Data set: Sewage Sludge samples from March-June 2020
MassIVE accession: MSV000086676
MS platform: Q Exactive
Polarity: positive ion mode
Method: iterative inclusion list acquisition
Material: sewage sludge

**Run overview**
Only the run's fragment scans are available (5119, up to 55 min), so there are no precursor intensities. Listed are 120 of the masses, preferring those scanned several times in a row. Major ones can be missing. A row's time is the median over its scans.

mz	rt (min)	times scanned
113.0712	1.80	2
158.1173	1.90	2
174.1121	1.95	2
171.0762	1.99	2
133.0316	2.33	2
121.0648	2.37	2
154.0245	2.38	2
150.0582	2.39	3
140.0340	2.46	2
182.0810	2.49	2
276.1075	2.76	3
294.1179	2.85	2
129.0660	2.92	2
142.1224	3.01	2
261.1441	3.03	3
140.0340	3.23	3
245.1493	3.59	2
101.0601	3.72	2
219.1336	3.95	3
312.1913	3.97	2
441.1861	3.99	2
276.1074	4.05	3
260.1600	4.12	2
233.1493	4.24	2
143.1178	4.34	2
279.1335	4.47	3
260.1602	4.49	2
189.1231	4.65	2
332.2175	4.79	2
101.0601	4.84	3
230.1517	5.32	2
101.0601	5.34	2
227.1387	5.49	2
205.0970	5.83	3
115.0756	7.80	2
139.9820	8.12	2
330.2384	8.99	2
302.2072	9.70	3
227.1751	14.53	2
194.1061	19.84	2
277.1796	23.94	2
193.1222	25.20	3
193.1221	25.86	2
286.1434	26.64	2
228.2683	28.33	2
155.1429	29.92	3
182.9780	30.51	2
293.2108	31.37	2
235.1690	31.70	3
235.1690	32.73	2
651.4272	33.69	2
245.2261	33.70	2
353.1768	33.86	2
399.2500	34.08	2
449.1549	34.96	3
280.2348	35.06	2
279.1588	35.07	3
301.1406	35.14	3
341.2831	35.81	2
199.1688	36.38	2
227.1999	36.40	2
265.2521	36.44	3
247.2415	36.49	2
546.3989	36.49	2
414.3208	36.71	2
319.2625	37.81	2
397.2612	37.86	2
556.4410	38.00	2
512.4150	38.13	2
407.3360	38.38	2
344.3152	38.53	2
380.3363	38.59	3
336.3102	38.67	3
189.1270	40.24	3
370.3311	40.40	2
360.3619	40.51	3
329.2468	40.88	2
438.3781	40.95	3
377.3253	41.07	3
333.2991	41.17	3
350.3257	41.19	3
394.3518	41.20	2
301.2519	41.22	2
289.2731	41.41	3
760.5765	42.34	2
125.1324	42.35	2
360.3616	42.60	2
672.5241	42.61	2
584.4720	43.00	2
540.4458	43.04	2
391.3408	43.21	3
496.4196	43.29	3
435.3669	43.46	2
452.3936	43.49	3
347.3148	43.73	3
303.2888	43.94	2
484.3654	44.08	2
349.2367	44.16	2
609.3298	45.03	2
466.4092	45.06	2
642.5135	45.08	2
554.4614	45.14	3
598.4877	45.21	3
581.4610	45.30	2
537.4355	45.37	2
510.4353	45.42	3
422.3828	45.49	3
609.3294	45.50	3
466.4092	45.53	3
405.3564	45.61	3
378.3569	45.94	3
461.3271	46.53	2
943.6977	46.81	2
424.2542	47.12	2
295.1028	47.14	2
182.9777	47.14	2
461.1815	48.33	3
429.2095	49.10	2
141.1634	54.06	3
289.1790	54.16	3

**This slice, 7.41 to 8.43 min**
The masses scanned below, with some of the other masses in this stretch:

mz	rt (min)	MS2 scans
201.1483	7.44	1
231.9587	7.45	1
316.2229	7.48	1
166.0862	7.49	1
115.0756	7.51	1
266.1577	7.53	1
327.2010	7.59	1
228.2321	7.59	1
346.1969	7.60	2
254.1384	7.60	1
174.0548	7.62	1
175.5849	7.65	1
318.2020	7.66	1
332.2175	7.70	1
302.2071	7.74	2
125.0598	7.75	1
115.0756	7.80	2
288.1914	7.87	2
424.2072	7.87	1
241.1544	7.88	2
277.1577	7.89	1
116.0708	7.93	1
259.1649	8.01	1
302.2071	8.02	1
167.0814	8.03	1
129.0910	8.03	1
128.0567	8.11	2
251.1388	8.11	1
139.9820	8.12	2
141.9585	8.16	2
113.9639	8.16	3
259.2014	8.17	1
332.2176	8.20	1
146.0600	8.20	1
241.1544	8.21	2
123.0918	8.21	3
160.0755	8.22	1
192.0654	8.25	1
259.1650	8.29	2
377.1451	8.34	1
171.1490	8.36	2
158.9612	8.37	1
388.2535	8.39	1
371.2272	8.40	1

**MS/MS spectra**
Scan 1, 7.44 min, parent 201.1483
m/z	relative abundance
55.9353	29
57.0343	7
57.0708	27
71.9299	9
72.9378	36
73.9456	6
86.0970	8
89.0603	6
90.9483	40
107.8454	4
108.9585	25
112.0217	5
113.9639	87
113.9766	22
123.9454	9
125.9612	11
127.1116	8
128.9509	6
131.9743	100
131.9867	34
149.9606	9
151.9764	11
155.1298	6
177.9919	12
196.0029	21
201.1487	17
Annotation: Tentative composition C11H21O3+. The call may need more than this one scan. Some main peaks are unassigned, so the spectrum may be mixed.

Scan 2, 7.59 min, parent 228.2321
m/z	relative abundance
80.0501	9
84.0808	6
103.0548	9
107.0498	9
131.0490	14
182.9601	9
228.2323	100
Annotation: Composition C14H30NO+; not identified further. This scan alone may not settle the call.

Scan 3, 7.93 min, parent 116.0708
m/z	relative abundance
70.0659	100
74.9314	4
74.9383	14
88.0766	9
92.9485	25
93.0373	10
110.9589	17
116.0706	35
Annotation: C5H9NO2, seen as [M+H]+; assigned to Proline, O=C(O)C1CCCN1. (p = 0.97). Likely class: Carboxylic acids and derivatives.
Fragment ions:
- 70.0659 C4H8N+ pyrrolinium (proline/pyrrolidine immonium)
- 88.0766 C4H10NO+ loss of CO
- 116.0706 C5H10NO2+ precursor
Candidates for C5H9NO2 [M+H]+, with the chance of each:
- Proline, O=C(O)C1CCCN1: 97%
- none of these: 3%

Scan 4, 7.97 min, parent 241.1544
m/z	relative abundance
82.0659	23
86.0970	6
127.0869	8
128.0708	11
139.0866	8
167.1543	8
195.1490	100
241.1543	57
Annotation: Likely formula C12H20N2O3 ([M+H]+, ion C12H21N2O3+). (p = 0.95). Likely class: Carboxylic acids and derivatives.
Fragment ions:
- 82.0659 C5H8N+
- 86.0970 C5H12N+
- 127.0869 C6H11N2O+
- 128.0708 C6H10NO2+
- 139.0866 C7H11N2O+
- 167.1543 C10H19N2+ loss of C2H2O3
- 195.1490 C11H19N2O+ loss of CH2O2
- 241.1543 C12H21N2O3+ precursor
Candidates for C12H20N2O3 [M+H]+, with the chance of each:
- CCC(C)C(NC(=O)C1=NCCCC1)C(=O)O (in silico): 13%
- CC(C)CC(NC(=O)C1=NCCCC1)C(=O)O (in silico): 5%
- CCC(C)C(NC(=O)C(C)=C1CNC1)C(=O)O: 3%
- none of these: 79%

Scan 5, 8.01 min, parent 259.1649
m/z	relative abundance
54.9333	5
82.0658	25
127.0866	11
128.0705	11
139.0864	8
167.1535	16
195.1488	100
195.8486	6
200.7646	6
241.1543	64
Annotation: Likely formula C12H22N2O4 ([M+H]+, ion C12H23N2O4+). (p = 0.94). Likely class: Carboxylic acids and derivatives.
Fragment ions:
- 82.0658 C5H8N+
- 127.0866 C6H11N2O+
- 128.0705 C6H10NO2+
- 139.0864 C7H11N2O+
- 195.1488 C11H19N2O+ loss of CH2O2 + H2O

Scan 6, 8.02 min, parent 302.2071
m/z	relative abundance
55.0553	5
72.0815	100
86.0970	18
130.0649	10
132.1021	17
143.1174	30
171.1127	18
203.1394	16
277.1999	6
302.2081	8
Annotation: Likely formula C14H27N3O4 ([M+H]+, ion C14H28N3O4+). (p = 0.95).
Fragment ions:
- 55.0553 C4H7+
- 72.0815 C4H10N+
- 86.0970 C5H12N+
- 130.0649 C9H8N+
- 132.1021 C6H14NO2+
- 143.1174 C7H15N2O+
- 171.1127 C8H15N2O2+
- 203.1394 C9H19N2O3+ loss of C5H9NO
- 302.2081 C14H28N3O4+ precursor
Candidates for C14H27N3O4 [M+H]+, with the chance of each:
- Ala-Val-Ile, CCC(C)C(NC(=O)C(NC(=O)C(C)N)C(C)C)C(=O)O: 17%
- Ala-Val-Leu, CC(C)CC(NC(=O)C(NC(=O)C(C)N)C(C)C)C(=O)O: 12%
- none of these: 71%

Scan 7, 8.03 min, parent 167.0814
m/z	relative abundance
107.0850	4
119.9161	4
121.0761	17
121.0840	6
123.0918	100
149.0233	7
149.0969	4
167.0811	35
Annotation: Likely formula C8H10N2O2 ([M+H]+, ion C8H11N2O2+). This scan alone may not settle the call. (p = 0.87).
Fragment ions:
- 121.0761 C7H9N2+ loss of CH2O2
- 123.0918 C7H11N2+ loss of CO2
- 167.0811 C8H11N2O2+ precursor

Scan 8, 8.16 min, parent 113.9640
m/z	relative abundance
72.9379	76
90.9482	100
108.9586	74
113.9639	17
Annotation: Likely iron adduct ion: FeC2H4NO+. (p = 0.97)

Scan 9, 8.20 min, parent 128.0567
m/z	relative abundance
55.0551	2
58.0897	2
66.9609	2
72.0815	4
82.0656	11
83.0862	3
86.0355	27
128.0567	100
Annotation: Likely formula C3H5N5O ([M+H]+, ion C3H6N5O+). (p = 0.93). Likely class: Triazines.
Candidates for C3H5N5O [M+H]+, with the chance of each:
- Ammeline, Nc1nc(N)nc(O)n1: 51%
- none of these: 49%

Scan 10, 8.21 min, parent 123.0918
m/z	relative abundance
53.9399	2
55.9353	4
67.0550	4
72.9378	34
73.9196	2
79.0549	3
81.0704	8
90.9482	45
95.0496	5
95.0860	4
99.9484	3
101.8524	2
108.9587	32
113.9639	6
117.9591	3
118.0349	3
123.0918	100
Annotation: Tentative composition C7H11N2+. May be an in-source fragment. Some main peaks are unassigned, so the spectrum may be mixed.

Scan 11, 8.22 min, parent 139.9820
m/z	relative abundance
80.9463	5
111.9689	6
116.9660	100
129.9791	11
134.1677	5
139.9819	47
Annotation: Likely inorganic or metal-containing ion. (p = 0.65)

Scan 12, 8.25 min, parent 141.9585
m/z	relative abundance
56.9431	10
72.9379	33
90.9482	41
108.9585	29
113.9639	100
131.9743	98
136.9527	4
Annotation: Likely inorganic or metal-containing ion. (p = 0.80)

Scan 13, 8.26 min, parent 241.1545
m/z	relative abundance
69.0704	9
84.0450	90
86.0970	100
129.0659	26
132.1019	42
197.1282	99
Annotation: Composition C12H21N2O3+; not identified further. (p = 1.00). Likely class: Carboxylic acids and derivatives.
Fragment ions:
- 69.0704 C5H9+
- 84.0450 C4H6NO+
- 86.0970 C5H12N+
- 129.0659 C5H9N2O2+
- 132.1019 C6H14NO2+
- 197.1282 C10H17N2O2+ loss of C2H4O

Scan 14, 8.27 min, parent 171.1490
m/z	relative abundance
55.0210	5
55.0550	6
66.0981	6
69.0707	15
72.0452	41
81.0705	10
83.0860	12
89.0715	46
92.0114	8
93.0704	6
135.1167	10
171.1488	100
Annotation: Tentatively 3-Cyclohexyl-1,1-dimethylurea, CN(C)C(=O)NC1CCCCC1 (C9H18N2O, [M+H]+). (p = 0.59).
Fragment ions:
- 55.0550 C4H7+
- 69.0707 C5H9+
- 72.0452 C3H6NO+ loss of C6H13N
- 81.0705 C6H9+ loss of C3H10N2O
- 83.0860 C6H11+ loss of C3H8N2O
- 89.0715 C3H9N2O+ loss of C6H10
- 93.0704 C7H9+
- 171.1488 C9H19N2O+ precursor
Candidates for C9H18N2O [M+H]+, with the chance of each:
- 3-Cyclohexyl-1,1-dimethylurea, CN(C)C(=O)NC1CCCCC1: 59%
- none of these: 41%

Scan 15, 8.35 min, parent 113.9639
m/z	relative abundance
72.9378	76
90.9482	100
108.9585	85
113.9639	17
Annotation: Likely iron adduct ion: FeC2H4NO+. (p = 0.97)

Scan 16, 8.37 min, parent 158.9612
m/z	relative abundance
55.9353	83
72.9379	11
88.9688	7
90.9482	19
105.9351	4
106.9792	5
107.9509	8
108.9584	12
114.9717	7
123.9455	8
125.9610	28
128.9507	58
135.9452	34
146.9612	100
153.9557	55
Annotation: Likely inorganic or metal-containing ion. (p = 0.80)

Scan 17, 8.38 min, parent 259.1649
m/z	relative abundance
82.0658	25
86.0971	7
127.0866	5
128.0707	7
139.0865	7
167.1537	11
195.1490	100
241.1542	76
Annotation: Likely formula C12H22N2O4 ([M+H]+, ion C12H23N2O4+). (p = 0.94). Likely class: Carboxylic acids and derivatives.
Fragment ions:
- 82.0658 C5H8N+
- 86.0971 C5H12N+
- 127.0866 C6H11N2O+
- 128.0707 C6H10NO2+
- 139.0865 C7H11N2O+
- 195.1490 C11H19N2O+ loss of CH2O2 + H2O

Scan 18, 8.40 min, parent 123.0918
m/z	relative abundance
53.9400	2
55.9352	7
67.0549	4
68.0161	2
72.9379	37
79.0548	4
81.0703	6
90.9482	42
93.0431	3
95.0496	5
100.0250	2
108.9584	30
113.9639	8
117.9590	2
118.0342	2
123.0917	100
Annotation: Tentative composition C7H11N2+. May be an in-source fragment. Some main peaks are unassigned, so the spectrum may be mixed.

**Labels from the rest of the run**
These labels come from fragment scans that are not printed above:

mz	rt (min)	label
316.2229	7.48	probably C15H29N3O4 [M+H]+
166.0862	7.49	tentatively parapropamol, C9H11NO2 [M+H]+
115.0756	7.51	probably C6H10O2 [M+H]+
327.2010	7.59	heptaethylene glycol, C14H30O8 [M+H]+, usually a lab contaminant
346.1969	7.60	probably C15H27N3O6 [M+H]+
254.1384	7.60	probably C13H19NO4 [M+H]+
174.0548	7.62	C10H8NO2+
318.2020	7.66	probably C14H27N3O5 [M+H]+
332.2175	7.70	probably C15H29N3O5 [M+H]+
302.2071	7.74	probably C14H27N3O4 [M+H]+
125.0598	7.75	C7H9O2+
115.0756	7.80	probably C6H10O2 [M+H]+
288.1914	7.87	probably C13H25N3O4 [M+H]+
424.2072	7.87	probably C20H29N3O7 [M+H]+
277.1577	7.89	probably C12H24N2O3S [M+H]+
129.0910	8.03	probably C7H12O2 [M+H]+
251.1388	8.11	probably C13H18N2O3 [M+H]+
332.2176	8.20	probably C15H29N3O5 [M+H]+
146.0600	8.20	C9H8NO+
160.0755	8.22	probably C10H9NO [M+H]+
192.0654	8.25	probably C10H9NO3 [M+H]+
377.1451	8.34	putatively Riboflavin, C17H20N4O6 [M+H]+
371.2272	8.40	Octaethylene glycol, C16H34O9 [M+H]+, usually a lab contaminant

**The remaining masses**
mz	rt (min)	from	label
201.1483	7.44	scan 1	tentatively C11H21O3+ (the spectrum may be mixed)
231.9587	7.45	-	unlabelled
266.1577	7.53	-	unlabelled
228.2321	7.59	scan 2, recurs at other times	probably C14H30NO+ (perhaps background, or a peak's tail)
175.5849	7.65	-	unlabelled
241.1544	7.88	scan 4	probably C12H20N2O3 [M+H]+
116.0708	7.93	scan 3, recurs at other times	Proline, C5H9NO2 [M+H]+ (perhaps background, or a peak's tail)
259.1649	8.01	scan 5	probably C12H22N2O4 [M+H]+
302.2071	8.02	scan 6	probably C14H27N3O4 [M+H]+
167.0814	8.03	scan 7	probably C8H10N2O2 [M+H]+
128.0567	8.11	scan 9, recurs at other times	probably C3H5N5O [M+H]+ (perhaps background, or a peak's tail)
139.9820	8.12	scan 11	probably an inorganic or metal-containing ion
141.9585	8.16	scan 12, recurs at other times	probably an inorganic or metal-containing ion (perhaps background, or a peak's tail)
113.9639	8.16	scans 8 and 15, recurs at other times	probably an iron adduct ion (perhaps background, or a peak's tail)
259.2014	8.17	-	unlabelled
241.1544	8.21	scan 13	C12H21N2O3+
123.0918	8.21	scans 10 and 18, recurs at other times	tentatively C7H11N2+ (the spectrum may be mixed) (perhaps background, or a peak's tail)
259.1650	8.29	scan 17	probably C12H22N2O4 [M+H]+
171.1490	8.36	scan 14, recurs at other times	tentatively 3-Cyclohexyl-1,1-dimethylurea, C9H18N2O [M+H]+ (perhaps background, or a peak's tail)
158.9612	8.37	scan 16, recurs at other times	probably an inorganic or metal-containing ion (perhaps background, or a peak's tail)
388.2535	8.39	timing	probably [M+NH4]+ of the molecule that gives 371.2272 (Octaethylene glycol), usually a lab contaminant

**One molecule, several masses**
- At 8.40 min, 2 masses probably come from one molecule, Octaethylene glycol (C16H34O9), usually a lab contaminant: 371.2272 [M+H]+ and 388.2535 [M+NH4]+.